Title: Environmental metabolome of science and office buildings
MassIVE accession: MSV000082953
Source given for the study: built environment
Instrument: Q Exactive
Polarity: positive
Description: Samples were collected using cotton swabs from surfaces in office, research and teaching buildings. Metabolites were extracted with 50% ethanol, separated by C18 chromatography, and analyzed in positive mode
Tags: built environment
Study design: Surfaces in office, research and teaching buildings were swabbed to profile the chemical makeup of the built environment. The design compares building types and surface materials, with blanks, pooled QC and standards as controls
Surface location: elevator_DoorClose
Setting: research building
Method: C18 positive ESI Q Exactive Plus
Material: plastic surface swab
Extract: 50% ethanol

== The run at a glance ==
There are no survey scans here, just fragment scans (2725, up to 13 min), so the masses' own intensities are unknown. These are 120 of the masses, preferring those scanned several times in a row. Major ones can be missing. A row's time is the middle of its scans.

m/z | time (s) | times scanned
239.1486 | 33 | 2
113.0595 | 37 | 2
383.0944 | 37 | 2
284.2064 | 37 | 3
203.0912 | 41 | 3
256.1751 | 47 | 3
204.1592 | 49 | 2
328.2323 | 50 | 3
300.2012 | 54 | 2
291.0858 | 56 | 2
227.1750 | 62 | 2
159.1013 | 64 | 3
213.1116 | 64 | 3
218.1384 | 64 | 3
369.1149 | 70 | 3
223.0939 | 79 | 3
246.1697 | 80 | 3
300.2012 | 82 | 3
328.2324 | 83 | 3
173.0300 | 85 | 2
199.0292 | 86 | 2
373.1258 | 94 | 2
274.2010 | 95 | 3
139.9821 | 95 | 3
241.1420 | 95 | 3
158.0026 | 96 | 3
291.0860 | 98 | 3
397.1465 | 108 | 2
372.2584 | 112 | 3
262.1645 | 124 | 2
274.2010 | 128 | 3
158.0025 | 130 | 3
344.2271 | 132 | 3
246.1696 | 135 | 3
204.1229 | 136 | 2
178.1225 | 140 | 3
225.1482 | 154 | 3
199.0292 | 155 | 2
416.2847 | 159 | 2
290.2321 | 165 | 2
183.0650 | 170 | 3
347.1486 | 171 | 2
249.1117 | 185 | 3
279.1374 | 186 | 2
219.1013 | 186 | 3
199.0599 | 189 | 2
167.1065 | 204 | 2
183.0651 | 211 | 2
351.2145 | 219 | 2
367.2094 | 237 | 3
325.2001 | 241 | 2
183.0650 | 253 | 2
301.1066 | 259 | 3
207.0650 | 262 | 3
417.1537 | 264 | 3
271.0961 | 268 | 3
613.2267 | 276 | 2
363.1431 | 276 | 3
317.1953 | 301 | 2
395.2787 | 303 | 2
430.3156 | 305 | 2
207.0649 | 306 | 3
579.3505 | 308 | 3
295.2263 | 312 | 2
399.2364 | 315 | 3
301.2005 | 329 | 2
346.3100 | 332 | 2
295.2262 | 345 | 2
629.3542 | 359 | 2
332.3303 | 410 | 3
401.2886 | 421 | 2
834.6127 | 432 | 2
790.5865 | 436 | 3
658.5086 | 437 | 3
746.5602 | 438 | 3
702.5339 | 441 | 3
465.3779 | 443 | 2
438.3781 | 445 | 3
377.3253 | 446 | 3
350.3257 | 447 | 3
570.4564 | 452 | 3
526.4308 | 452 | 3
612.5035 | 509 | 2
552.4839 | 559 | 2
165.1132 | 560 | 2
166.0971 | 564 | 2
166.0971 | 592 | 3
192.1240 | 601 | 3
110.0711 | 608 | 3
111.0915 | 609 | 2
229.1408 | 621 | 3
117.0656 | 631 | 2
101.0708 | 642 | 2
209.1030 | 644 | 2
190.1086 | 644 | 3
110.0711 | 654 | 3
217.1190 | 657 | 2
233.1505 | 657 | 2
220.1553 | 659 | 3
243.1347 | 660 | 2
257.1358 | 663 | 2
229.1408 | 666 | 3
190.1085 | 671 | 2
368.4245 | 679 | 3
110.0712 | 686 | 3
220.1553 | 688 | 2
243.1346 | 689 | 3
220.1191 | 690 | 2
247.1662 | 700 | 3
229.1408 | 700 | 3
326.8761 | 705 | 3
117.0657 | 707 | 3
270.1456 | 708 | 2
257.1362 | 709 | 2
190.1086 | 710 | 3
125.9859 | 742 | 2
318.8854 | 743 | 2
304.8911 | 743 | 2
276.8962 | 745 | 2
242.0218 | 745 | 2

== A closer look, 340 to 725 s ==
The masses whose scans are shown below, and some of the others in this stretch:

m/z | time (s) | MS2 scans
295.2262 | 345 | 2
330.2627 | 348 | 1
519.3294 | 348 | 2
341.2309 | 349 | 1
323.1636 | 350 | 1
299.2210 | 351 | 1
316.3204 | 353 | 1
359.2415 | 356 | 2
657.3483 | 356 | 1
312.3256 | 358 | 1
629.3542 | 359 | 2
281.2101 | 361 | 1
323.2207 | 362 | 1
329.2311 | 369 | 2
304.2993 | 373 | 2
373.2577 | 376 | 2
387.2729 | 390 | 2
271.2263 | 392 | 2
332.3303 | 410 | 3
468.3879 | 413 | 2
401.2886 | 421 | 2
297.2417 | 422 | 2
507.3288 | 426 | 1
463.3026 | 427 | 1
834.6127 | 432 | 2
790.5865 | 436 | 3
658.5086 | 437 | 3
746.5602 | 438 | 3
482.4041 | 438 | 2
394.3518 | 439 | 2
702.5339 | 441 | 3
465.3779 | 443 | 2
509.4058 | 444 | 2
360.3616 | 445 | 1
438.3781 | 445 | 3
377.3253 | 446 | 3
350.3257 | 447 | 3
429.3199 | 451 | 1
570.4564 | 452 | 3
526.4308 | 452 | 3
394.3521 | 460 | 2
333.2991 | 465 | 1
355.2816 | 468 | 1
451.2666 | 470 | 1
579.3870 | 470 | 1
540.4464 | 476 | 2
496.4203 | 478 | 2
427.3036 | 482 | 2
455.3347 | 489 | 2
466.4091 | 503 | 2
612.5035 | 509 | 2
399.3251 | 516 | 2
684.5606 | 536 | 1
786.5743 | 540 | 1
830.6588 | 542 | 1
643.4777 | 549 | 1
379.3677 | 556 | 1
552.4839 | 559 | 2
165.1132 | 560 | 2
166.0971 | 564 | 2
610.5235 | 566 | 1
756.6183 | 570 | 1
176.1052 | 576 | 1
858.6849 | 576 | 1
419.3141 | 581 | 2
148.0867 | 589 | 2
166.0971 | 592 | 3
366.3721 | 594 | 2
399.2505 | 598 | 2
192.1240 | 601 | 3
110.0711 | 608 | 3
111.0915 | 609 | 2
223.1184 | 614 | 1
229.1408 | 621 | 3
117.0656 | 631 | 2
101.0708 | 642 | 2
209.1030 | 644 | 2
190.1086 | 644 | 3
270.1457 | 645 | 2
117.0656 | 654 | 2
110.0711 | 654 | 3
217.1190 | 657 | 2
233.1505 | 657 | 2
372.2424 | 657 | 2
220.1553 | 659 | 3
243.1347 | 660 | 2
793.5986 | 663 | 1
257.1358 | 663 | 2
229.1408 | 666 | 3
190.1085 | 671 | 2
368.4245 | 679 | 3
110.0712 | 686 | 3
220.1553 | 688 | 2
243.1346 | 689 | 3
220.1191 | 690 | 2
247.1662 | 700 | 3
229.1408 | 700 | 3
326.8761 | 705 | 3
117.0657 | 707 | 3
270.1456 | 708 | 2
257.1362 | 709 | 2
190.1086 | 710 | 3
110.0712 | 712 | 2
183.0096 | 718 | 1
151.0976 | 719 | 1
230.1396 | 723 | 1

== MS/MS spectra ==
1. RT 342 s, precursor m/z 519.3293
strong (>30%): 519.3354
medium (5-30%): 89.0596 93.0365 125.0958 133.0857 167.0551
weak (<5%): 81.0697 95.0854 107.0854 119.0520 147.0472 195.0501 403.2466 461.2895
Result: Candidate ion formulas, none certain: C30H47O7+ 0.54. If right, neutral C30H46O7, [M+H]+. Under C30H47O7+: fragment formulas: 461.2895 C27H41O6+, 403.2466 C24H35O5+, 195.0501 C6H11O7+, 167.0551 C5H11O6+, 125.0958 C8H13O+, 107.0854 C8H11+, 95.0854 C7H11+, 81.0697 C6H9+.

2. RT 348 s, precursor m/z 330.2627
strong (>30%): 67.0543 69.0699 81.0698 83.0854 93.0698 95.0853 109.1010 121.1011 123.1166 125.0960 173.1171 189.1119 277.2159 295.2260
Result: Composition C18H36NO4+; not identified further.
Assigned peaks: 295.2260 C18H31O3+; 277.2159 C18H29O2+; 189.1119 C9H17O4+; 173.1171 C9H17O3+; 125.0960 C8H13O+; 123.1166 C9H15+; 121.1011 C9H13+; 109.1010 C8H13+; 95.0853 C7H11+; 93.0698 C7H9+; 83.0854 C6H11+; 81.0698 C6H9+; 69.0699 C5H9+; 67.0543 C5H7+

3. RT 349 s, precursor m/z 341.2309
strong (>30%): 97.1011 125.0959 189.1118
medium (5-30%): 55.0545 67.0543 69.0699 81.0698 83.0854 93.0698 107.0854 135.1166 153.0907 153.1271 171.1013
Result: Composition C19H33O5+; not identified further.
Assigned peaks: 189.1118 C9H17O4+; 171.1013 C9H15O3+; 153.1271 C10H17O+; 153.0907 C9H13O2+; 135.1166 C10H15+; 125.0959 C8H13O+; 107.0854 C8H11+; 97.1011 C7H13+; 93.0698 C7H9+; 83.0854 C6H11+; 81.0698 C6H9+; 69.0699 C5H9+; 67.0543 C5H7+; 55.0545 C4H7+

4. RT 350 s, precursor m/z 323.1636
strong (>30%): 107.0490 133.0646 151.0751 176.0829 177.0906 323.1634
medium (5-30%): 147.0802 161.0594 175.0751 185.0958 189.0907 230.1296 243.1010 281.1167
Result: Best ion formula, uncertain: C21H23O3+. This ion alone may not settle the call.
Assigned peaks: 323.1634 precursor; 281.1167 C18H17O3+; 243.1010 C15H15O3+; 230.1296 C15H18O2+•; 189.0907 C12H13O2+; 185.0958 C13H13O+; 177.0906 C11H13O2+; 176.0829 C11H12O2+•; 175.0751 C11H11O2+; 161.0594 C10H9O2+; 151.0751 C9H11O2+; 147.0802 C10H11O+; 133.0646 C9H9O+; 107.0490 C7H7O+

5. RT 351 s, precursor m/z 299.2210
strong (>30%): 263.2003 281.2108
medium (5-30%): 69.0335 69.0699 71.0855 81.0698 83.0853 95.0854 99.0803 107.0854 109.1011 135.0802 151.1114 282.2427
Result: C17H31O4+; most likely C17H30O4 as [M+H]+. No structure assigned.
Assigned peaks: 281.2108 C17H29O3+; 263.2003 C17H27O2+; 151.1114 C10H15O+; 135.0802 C9H11O+; 109.1011 C8H13+; 107.0854 C8H11+; 99.0803 C6H11O+; 95.0854 C7H11+; 83.0853 C6H11+; 81.0698 C6H9+; 71.0855 C5H11+; 69.0699 C5H9+; 69.0335 C4H5O+

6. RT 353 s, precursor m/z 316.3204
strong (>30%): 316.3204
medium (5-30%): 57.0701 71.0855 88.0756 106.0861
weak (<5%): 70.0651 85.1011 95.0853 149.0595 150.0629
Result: Composition C19H42NO2+; not identified further.
Assigned peaks: 316.3204 precursor; 95.0853 C7H11+; 85.1011 C6H13+; 71.0855 C5H11+; 57.0701 C4H9+

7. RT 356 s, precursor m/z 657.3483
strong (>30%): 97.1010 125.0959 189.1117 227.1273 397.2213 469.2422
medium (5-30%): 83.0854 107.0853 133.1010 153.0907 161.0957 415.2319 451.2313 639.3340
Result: C33H53O13+; most likely C33H52O13 as [M+H]+. No structure assigned.
Assigned peaks: 469.2422 C24H37O9+; 451.2313 C24H35O8+; 415.2319 C21H35O8+; 397.2213 C21H33O7+; 227.1273 C12H19O4+; 189.1117 C9H17O4+; 161.0957 C11H13O+; 153.0907 C9H13O2+; 133.1010 C10H13+; 125.0959 C8H13O+; 107.0853 C8H11+; 97.1010 C7H13+; 83.0854 C6H11+

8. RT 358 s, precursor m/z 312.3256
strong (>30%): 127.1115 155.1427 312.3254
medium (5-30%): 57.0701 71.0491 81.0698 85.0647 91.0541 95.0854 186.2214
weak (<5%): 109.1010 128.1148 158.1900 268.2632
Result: Composition C20H42NO+; not identified further.
Assigned peaks: 312.3254 precursor; 268.2632 C17H34NO+; 186.2214 C12H28N+; 158.1900 C10H24N+; 155.1427 C10H19O+; 127.1115 C8H15O+; 109.1010 C8H13+; 95.0854 C7H11+; 85.0647 C5H9O+; 81.0698 C6H9+; 71.0491 C4H7O+; 57.0701 C4H9+

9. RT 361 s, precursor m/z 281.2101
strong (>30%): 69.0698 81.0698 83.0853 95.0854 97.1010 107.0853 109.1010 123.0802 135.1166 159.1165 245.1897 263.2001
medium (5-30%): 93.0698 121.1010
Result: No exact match. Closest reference: FA 18:2;O ([M+H-H2O]+ 279.2319), shifted by +1.9793 (+O -CH2). Ion formula C17H29O3+. The link is tentative.
Assigned peaks: 263.2001 C17H27O2+; 245.1897 C17H25O+; 135.1166 C10H15+; 123.0802 C8H11O+; 121.1010 C9H13+; 109.1010 C8H13+; 107.0853 C8H11+; 97.1010 C7H13+; 95.0854 C7H11+; 93.0698 C7H9+; 83.0853 C6H11+; 81.0698 C6H9+; 69.0698 C5H9+

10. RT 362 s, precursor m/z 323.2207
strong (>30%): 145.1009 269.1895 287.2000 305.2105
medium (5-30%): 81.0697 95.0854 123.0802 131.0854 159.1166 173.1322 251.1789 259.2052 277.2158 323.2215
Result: Level 3: related to the [M+H-H2O]+ ion of aphidicolin, CC1(CO)C(O)CCC2(C)C1CCC1CC3CC12CCC3(O)CO, with +O -CH2 (+1.9793 Da). That gives C19H31O4+. The formula is firmer than the structure.
Assigned peaks: 323.2215 precursor; 305.2105 C19H29O3+; 287.2000 C19H27O2+; 269.1895 C19H25O+; 259.2052 C18H27O+; 173.1322 C13H17+; 159.1166 C12H15+; 145.1009 C11H13+; 131.0854 C10H11+; 123.0802 C8H11O+; 95.0854 C7H11+; 81.0697 C6H9+

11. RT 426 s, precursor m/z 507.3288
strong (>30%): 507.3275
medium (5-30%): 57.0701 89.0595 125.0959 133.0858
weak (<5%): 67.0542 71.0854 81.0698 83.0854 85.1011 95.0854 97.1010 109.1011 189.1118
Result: C27H48NaO7+; most likely C27H48O7 as [M+Na]+. No structure assigned. A better scan would help confirm this.
Candidates for C27H48O7 [M+Na]+, with the chance of each: 0.32 CCCCCCC(C)(C)c1ccc(OCCOCCOCCOCCOCCOCCO)cc1; 0.05 CCCCCCCCCc1ccc(OCCOCCOCCOCCOCCOCCO)cc1; 0.63 not listed
Assigned peaks: 507.3275 precursor; 189.1118 C9H17O4+; 125.0959 C8H13O+; 109.1011 C8H13+; 97.1010 C7H13+; 95.0854 C7H11+; 85.1011 C6H13+; 83.0854 C6H11+; 81.0698 C6H9+; 71.0854 C5H11+; 67.0542 C5H7+; 57.0701 C4H9+

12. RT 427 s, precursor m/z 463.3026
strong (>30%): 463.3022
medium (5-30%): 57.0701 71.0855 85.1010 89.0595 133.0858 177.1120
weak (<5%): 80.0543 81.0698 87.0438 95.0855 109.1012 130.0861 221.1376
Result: Best ion formula, uncertain: C25H44NaO6+.
Candidates for C25H44O6 [M+Na]+, with the chance of each: 0.38 CCCCCCC(C)(C)c1ccc(OCCOCCOCCOCCOCCO)cc1; 0.62 not listed
Assigned peaks: 463.3022 precursor; 109.1012 C8H13+; 95.0855 C7H11+; 87.0438 C4H7O2+; 85.1010 C6H13+; 81.0698 C6H9+; 71.0855 C5H11+; 57.0701 C4H9+

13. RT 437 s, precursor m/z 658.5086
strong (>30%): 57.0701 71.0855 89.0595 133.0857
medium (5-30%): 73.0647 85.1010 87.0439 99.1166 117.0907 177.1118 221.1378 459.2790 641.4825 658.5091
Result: Tentatively C13-Alcohol-10-ethoxylate, CCCCCCCCCCCCCOCCOCCOCCOCCOCCOCCOCCOCCOCCOCCO or a related isomer (C33H68O11, [M+NH4]+).
Candidates for C33H68O11 [M+NH4]+, with the chance of each: 0.38 C13-Alcohol-10-ethoxylate, CCCCCCCCCCCCCOCCOCCOCCOCCOCCOCCOCCOCCOCCOCCO; 0.04 CC(C)CCCCCCCCCCOCCOCCOCCOCCOCCOCCOCCOCCOCCOCCO; 0.58 not listed
Assigned peaks: 658.5091 precursor; 641.4825 C33H69O11+; 459.2790 C20H43O11+; 221.1378 C10H21O5+; 177.1118 C8H17O4+; 133.0857 C6H13O3+; 117.0907 C6H13O2+; 99.1166 C7H15+; 89.0595 C4H9O2+; 87.0439 C4H7O2+; 85.1010 C6H13+; 73.0647 C4H9O+; 71.0855 C5H11+; 57.0701 C4H9+

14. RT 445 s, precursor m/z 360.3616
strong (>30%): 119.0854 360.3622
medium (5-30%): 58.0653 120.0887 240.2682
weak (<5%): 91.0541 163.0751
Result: Tentatively (4-ethylphenyl)methyl-dimethyl-tetradecylazanium, CCCCCCCCCCCCCC[N+](C)(C)Cc1ccc(CC)cc1 or a related isomer (C25H46N, [M]+). Likely class: Benzene and substituted derivatives.
Assigned peaks: 360.3622 precursor; 240.2682 C16H34N+; 119.0854 C9H11+; 91.0541 C7H7+; 58.0653 C3H8N+

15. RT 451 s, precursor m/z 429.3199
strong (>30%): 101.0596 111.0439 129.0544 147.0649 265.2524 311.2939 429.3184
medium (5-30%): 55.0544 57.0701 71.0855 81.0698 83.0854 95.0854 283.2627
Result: C24H45O6+; most likely C24H44O6 as [M+H]+. No structure assigned.
Candidates for C24H44O6 [M+H]+, with the chance of each: 0.09 Sorbitan monooleate, CCCCCCCCC=CCCCCCCCC(=O)OCC(O)C1OCC(O)C1O; 0.04 18-(5-carboxypentanoyloxy)octadecanoic acid, O=C(O)CCCCCCCCCCCCCCCCCOC(=O)CCCCC(=O)O; 0.87 not listed
Assigned peaks: 429.3184 precursor; 311.2939 C20H39O2+; 283.2627 C18H35O2+; 265.2524 C18H33O+; 147.0649 C6H11O4+; 129.0544 C6H9O3+; 111.0439 C6H7O2+; 101.0596 C5H9O2+; 95.0854 C7H11+; 83.0854 C6H11+; 81.0698 C6H9+; 71.0855 C5H11+; 57.0701 C4H9+; 55.0544 C4H7+

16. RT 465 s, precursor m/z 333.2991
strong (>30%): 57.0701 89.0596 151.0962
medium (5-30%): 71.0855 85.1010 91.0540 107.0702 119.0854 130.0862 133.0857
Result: Tentatively 2-[2-(2-tridecoxyethoxy)ethoxy]ethanol, CCCCCCCCCCCCCOCCOCCOCCO or a related isomer (C19H40O4, [M+H]+).
Assigned peaks: 151.0962 C6H15O4+; 119.0854 C9H11+; 107.0702 C4H11O3+; 91.0540 C7H7+; 85.1010 C6H13+; 71.0855 C5H11+; 57.0701 C4H9+

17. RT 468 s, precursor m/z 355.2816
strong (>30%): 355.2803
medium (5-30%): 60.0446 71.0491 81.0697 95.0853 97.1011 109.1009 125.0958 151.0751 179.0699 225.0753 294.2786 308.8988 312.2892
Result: Elutes with scan 16, and the two masses fit one molecule, C19H40O4, as [M+H]+ there and [M+Na]+ here. That would make the ion C19H40NaO4+.
Assigned peaks: 355.2803 precursor; 125.0958 C8H13O+; 109.1009 C8H13+; 97.1011 C7H13+; 95.0853 C7H11+; 81.0697 C6H9+; 71.0491 C4H7O+

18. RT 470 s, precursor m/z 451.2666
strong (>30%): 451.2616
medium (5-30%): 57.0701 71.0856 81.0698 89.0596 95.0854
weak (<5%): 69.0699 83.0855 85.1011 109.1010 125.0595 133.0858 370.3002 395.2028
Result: Low-mass fragments fit 133.0858 C6H13O3+, 125.0595 C7H9O2+, 109.1010 C8H13+, 95.0854 C7H11+, 89.0596 C4H9O2+, 85.1011 C6H13+, 83.0855 C6H11+, 81.0698 C6H9+, 71.0856 C5H11+, 69.0699 C5H9+, 57.0701 C4H9+. Commonly read as 133.0858 (polyethylene glycol unit), 89.0596 (polyethylene glycol unit), though other structures fit.

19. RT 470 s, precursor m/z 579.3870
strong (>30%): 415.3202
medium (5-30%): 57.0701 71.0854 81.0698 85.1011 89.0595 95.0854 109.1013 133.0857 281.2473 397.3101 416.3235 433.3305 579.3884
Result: C33H55O8+; most likely C33H54O8 as [M+H]+. No structure assigned.
Assigned peaks: 579.3884 precursor; 433.3305 C27H45O4+; 415.3202 C27H43O3+; 397.3101 C27H41O2+; 281.2473 C18H33O2+; 109.1013 C8H13+; 95.0854 C7H11+; 85.1011 C6H13+; 81.0698 C6H9+; 71.0854 C5H11+; 57.0701 C4H9+

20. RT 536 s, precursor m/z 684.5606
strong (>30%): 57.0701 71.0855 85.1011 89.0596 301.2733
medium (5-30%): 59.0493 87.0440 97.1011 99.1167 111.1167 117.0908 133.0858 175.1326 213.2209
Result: C36H78NO10+; most likely C36H74O10 as [M+NH4]+. No structure assigned.
Candidates for C36H74O10 [M+NH4]+, with the chance of each: 0.23 CCCCCCCCCCCCOCC(C)OCC(C)OCC(C)OCC(C)OCC(C)OCC(C)OCCOCCOCCO; 0.06 CCCCCCCCCCCCCCCCCCOCCOCCOCCOCCOCCOCCOCCOCCOCCO; 0.04 CCCCCCCCCCCCCCOCC(C)OCC(C)OCC(C)OCC(C)OCCOCCOCCOCCOCCO; 0.67 not listed
Assigned peaks: 301.2733 C18H37O3+; 213.2209 C14H29O+; 175.1326 C9H19O3+; 117.0908 C6H13O2+; 111.1167 C8H15+; 99.1167 C7H15+; 97.1011 C7H13+; 87.0440 C4H7O2+; 85.1011 C6H13+; 71.0855 C5H11+; 59.0493 C3H7O+; 57.0701 C4H9+

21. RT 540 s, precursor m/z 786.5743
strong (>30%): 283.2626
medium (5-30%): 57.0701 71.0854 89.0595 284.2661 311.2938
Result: Low-mass fragments fit 89.0595 C4H9O2+, 71.0854 C5H11+, 57.0701 C4H9+.

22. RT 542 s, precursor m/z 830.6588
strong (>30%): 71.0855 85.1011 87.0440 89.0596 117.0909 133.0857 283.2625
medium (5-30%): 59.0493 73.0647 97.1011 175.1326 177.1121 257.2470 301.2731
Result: Best ion formula, uncertain: C43H92NO13+.
Assigned peaks: 301.2731 C18H37O3+; 283.2625 C18H35O2+; 257.2470 C16H33O2+; 177.1121 C8H17O4+; 175.1326 C9H19O3+; 133.0857 C6H13O3+; 117.0909 C6H13O2+; 97.1011 C7H13+; 89.0596 C4H9O2+; 87.0440 C4H7O2+; 85.1011 C6H13+; 73.0647 C4H9O+; 71.0855 C5H11+; 59.0493 C3H7O+

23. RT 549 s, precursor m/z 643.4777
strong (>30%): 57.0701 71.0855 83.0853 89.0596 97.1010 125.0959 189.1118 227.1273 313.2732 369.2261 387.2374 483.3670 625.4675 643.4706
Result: Candidate ion formulas, none certain: C36H67O9+ 0.79. If right, neutral C36H66O9, [M+H]+. Under C36H67O9+: assigned product ions: 625.4675 C36H65O8+, 483.3670 C28H51O6+, 387.2374 C20H35O7+, 369.2261 C20H33O6+, 313.2732 C19H37O3+, 227.1273 C12H19O4+, 189.1118 C9H17O4+, 125.0959 C8H13O+, 97.1010 C7H13+, 83.0853 C6H11+, 71.0855 C5H11+, 57.0701 C4H9+. Losses from the precursor: H2O to 625.4675.

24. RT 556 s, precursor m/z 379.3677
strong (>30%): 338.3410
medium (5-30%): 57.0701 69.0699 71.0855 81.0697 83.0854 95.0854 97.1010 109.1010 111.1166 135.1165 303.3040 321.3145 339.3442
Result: Best ion formula, uncertain: C24H47N2O+. This ion alone may not settle the call.
Assigned peaks: 338.3410 C22H44NO+; 321.3145 C22H41O+; 303.3040 C22H39+; 135.1165 C10H15+; 111.1166 C8H15+; 109.1010 C8H13+; 97.1010 C7H13+; 95.0854 C7H11+; 83.0854 C6H11+; 81.0697 C6H9+; 71.0855 C5H11+; 69.0699 C5H9+; 57.0701 C4H9+

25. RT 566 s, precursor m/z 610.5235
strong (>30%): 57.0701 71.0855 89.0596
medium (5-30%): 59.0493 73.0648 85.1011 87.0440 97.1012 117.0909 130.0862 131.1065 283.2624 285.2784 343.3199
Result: C33H72NO8+; most likely C33H68O8 as [M+NH4]+. No structure assigned.
Candidates for C33H68O8 [M+NH4]+, with the chance of each: 0.20 CCCCCCCCCCCCCCCOCC(C)OCC(C)OCC(C)OCC(C)OCCOCCOCCO; 0.11 CCCCCCCCCCCCCCOCC(C)OCC(C)OCC(C)OCC(C)OCC(C)OCCOCCO; 0.69 not listed
Assigned peaks: 285.2784 C18H37O2+; 283.2624 C18H35O2+; 131.1065 C7H15O2+; 117.0909 C6H13O2+; 97.1012 C7H13+; 87.0440 C4H7O2+; 85.1011 C6H13+; 73.0648 C4H9O+; 71.0855 C5H11+; 59.0493 C3H7O+; 57.0701 C4H9+

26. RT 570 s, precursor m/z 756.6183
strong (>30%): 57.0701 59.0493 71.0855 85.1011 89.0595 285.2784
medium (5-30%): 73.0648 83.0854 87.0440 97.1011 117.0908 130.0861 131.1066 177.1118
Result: Tentatively CCCCCCCCCCCCCCCOCC(C)OCC(C)OCC(C)OCC(C)OCC(C)OCCOCCOCCOCCOCCO or a related isomer (C40H82O11, [M+NH4]+).
Assigned peaks: 285.2784 C18H37O2+; 131.1066 C7H15O2+; 117.0908 C6H13O2+; 97.1011 C7H13+; 87.0440 C4H7O2+; 85.1011 C6H13+; 83.0854 C6H11+; 73.0648 C4H9O+; 71.0855 C5H11+; 59.0493 C3H7O+; 57.0701 C4H9+

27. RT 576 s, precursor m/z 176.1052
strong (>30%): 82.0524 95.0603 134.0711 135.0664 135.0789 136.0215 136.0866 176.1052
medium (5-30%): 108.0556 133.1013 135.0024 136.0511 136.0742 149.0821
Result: Low-mass fragments fit 149.0821 C7H9N4+, 136.0866 C7H10N3+, 135.0664 C6H7N4+, 134.0711 C7H8N3+, 133.1013 C10H13+, 108.0556 C5H6N3+.

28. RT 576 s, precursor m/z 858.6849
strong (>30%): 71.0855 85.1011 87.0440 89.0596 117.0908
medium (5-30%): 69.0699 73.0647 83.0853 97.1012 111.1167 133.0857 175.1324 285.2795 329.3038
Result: C45H96NO13+; most likely C45H92O13 as [M+NH4]+. No structure assigned.
Assigned peaks: 329.3038 C20H41O3+; 175.1324 C9H19O3+; 117.0908 C6H13O2+; 111.1167 C8H15+; 97.1012 C7H13+; 87.0440 C4H7O2+; 85.1011 C6H13+; 83.0853 C6H11+; 73.0647 C4H9O+; 71.0855 C5H11+; 69.0699 C5H9+

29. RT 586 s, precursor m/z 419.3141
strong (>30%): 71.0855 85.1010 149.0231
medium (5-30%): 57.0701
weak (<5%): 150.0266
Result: C26H43O4+; most likely C26H42O4 as [M+H]+. No structure assigned. Likely class: Benzene and substituted derivatives.
Assigned peaks: 149.0231 C8H5O3+; 85.1010 C6H13+; 71.0855 C5H11+; 57.0701 C4H9+

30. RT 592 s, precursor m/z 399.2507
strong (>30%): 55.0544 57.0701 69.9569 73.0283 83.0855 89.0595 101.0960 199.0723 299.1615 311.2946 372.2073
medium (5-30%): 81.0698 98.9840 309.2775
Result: Best structure, with high confidence: Tri(butoxyethyl)phosphate, CCCCOCCOP(=O)(OCCOCCCC)OCCOCCCC (C18H39O7P, [M+H]+). Likely class: Organic phosphoric acids and derivatives.
Candidates for C18H39O7P [M+H]+, with the chance of each: 0.92 Tri(butoxyethyl)phosphate, CCCCOCCOP(=O)(OCCOCCCC)OCCOCCCC; 0.08 not listed
Assigned peaks: 299.1615 C12H28O6P+ from *OP(=O)(OCCOCCCC)OCCOCCCC; 199.0723 C6H16O5P+; 101.0960 C6H13O+ from *CCOCCCC; 98.9840 H4O4P+; 89.0595 C4H9O2+; 83.0855 C6H11+; 81.0698 C6H9+; 73.0283 C3H5O2+; 57.0701 C4H9+ from *CCCC; 55.0544 C4H7+

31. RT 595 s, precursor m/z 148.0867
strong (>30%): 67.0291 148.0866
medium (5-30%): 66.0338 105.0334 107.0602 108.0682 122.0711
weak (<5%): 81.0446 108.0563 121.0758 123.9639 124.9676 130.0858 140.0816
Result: Best ion formula, uncertain: C8H10N3+.
Assigned peaks: 148.0866 precursor; 122.0711 C6H8N3+; 121.0758 C7H9N2+; 108.0682 C6H8N2+•; 108.0563 C5H6N3+; 107.0602 C6H7N2+; 81.0446 C4H5N2+; 67.0291 C3H3N2+; 66.0338 C4H4N+

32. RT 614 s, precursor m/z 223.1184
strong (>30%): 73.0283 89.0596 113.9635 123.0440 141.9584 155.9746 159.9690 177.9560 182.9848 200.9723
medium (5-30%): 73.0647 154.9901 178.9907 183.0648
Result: Low-mass fragments fit 89.0596 C4H9O2+, 73.0647 C4H9O+, 73.0283 C3H5O2+. Commonly read as 89.0596 (polyethylene glycol unit), though other structures fit.

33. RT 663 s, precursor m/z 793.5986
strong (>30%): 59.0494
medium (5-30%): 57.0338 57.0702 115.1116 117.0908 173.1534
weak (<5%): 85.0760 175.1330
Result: Low-mass fragments fit 173.1534 C10H21O2+, 117.0908 C6H13O2+, 115.1116 C7H15O+, 59.0494 C3H7O+, 57.0702 C4H9+, 57.0338 C3H5O+.

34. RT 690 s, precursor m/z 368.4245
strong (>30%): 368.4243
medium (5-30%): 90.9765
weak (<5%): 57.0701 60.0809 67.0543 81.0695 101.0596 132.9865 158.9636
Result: Low-mass fragments fit 101.0596 C5H9O2+, 60.0809 C3H10N+, 57.0701 C4H9+.

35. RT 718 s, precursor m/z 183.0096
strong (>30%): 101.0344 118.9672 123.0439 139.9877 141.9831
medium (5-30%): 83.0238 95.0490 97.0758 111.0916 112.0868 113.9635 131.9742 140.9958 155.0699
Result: Low-mass fragments fit 123.0439 C7H7O2+, 95.0490 C6H7O+.

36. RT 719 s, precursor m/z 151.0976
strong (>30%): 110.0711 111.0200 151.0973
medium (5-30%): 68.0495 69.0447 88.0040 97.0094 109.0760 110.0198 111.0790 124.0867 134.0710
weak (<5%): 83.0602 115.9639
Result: Best ion formula, uncertain: C7H11N4+.

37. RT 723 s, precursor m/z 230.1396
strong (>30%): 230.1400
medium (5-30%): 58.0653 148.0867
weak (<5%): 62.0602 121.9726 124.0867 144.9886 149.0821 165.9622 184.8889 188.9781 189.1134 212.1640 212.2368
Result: Best ion formula, uncertain: C12H16N5+.
Assigned peaks: 230.1400 precursor; 189.1134 C10H13N4+; 149.0821 C7H9N4+; 148.0867 C8H10N3+; 124.0867 C6H10N3+; 58.0653 C3H8N+

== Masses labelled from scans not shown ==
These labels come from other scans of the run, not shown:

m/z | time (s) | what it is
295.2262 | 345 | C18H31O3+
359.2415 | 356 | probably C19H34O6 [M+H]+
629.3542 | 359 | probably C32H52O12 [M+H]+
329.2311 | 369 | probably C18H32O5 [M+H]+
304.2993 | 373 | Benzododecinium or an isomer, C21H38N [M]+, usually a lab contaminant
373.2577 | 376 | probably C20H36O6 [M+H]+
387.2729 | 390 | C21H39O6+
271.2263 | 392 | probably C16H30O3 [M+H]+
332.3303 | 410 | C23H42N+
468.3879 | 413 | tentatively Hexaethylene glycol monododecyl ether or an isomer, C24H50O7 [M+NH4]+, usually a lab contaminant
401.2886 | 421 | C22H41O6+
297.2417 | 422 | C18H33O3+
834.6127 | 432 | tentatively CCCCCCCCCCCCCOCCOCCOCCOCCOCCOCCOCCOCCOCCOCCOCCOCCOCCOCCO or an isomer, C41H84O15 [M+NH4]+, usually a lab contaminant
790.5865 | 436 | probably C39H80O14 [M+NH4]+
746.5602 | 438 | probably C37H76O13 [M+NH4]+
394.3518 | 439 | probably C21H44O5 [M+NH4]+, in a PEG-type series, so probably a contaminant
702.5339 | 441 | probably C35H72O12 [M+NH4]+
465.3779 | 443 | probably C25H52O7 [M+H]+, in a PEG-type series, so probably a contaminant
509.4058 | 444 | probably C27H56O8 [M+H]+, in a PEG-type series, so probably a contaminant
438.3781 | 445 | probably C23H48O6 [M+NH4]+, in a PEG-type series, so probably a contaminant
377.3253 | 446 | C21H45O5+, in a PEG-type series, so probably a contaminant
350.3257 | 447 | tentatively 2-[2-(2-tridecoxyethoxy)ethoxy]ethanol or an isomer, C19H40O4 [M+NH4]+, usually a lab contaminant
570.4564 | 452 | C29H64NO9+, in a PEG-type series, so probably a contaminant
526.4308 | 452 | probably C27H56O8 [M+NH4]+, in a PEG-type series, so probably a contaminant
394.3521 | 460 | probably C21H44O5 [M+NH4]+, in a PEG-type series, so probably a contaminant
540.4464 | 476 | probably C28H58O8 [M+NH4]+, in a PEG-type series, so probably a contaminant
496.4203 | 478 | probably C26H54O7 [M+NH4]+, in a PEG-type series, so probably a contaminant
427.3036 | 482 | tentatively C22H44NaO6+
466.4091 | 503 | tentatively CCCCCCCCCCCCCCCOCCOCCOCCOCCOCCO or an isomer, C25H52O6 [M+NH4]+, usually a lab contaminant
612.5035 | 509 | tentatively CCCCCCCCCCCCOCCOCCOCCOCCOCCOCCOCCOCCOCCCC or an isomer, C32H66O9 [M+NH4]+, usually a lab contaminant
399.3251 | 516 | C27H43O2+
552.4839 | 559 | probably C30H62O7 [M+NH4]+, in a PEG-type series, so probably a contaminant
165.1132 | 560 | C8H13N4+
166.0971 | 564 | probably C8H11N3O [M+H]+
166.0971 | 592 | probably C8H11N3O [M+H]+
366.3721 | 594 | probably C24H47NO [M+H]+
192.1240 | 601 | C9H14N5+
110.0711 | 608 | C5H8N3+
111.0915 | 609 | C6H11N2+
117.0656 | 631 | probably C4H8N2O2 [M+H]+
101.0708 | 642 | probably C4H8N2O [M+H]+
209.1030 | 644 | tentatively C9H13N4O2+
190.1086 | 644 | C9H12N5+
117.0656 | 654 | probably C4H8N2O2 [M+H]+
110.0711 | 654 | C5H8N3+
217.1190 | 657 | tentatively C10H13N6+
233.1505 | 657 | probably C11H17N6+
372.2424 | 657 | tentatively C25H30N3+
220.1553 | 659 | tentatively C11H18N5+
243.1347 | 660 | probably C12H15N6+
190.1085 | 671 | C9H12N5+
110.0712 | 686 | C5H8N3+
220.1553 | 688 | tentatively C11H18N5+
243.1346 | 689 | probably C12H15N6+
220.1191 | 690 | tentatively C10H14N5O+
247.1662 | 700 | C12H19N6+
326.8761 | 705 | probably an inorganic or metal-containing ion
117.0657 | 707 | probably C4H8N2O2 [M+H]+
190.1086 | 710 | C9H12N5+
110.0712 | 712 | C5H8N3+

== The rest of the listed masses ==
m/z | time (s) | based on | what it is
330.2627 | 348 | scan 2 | C18H36NO4+
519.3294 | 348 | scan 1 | no label
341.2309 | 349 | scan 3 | C19H33O5+
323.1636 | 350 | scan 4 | tentatively C21H23O3+
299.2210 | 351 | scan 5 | probably C17H30O4 [M+H]+
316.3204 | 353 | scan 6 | C19H42NO2+
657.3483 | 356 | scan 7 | probably C33H52O13 [M+H]+
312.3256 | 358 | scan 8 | C20H42NO+
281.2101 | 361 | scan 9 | C17H29O3+
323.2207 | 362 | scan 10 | C19H31O4+
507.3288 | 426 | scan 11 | probably C27H48O7 [M+Na]+
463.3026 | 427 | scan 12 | tentatively C25H44NaO6+
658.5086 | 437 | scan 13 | tentatively C13-Alcohol-10-ethoxylate or an isomer, C33H68O11 [M+NH4]+, usually a lab contaminant
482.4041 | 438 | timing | probably [M+NH4]+ of the molecule that gives 465.3779 (C25H52O7), in a PEG-type series, so probably a contaminant
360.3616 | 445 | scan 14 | tentatively (4-ethylphenyl)methyl-dimethyl-tetradecylazanium or an isomer, C25H46N [M]+, usually a lab contaminant
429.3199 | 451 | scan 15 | probably C24H44O6 [M+H]+
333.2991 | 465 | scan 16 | tentatively 2-[2-(2-tridecoxyethoxy)ethoxy]ethanol or an isomer, C19H40O4 [M+H]+, usually a lab contaminant
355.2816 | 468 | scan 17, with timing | probably [M+Na]+ of the molecule that gives 333.2991 (tentatively 2-[2-(2-tridecoxyethoxy)ethoxy]ethanol or an isomer), usually a lab contaminant
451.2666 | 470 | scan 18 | no label
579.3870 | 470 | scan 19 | probably C33H54O8 [M+H]+
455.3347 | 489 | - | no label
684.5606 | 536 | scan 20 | probably C36H74O10 [M+NH4]+, in a PEG-type series, so probably a contaminant
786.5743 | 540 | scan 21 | no label
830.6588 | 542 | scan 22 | tentatively C43H92NO13+
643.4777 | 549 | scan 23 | no label
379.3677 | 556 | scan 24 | tentatively C24H47N2O+
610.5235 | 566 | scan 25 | probably C33H68O8 [M+NH4]+
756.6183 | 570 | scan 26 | tentatively CCCCCCCCCCCCCCCOCC(C)OCC(C)OCC(C)OCC(C)OCC(C)OCCOCCOCCOCCOCCO or an isomer, C40H82O11 [M+NH4]+, usually a lab contaminant
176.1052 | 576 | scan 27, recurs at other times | no label (perhaps background, or a peak's tail)
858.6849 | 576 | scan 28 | probably C45H92O13 [M+NH4]+
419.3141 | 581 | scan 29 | probably C26H42O4 [M+H]+
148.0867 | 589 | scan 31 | tentatively C8H10N3+
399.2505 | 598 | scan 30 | Tri(butoxyethyl)phosphate, C18H39O7P [M+H]+, usually a lab contaminant
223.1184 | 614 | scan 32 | no label
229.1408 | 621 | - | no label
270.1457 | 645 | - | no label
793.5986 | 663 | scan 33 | no label
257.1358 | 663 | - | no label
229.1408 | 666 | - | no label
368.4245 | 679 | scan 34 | no label
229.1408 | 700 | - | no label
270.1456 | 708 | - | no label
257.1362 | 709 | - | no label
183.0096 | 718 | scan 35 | no label
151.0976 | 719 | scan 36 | tentatively C7H11N4+
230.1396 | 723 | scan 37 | tentatively C12H16N5+

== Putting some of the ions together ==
- At 443 s, 2 masses probably come from one molecule, C25H52O7, in a PEG-type series, so probably a contaminant: 465.3779 [M+H]+ and 482.4041 [M+NH4]+.
- At 465 s, 2 masses probably come from one molecule, tentatively 2-[2-(2-tridecoxyethoxy)ethoxy]ethanol or an isomer (C19H40O4), usually a lab contaminant: 333.2991 [M+H]+ and 355.2816 [M+Na]+.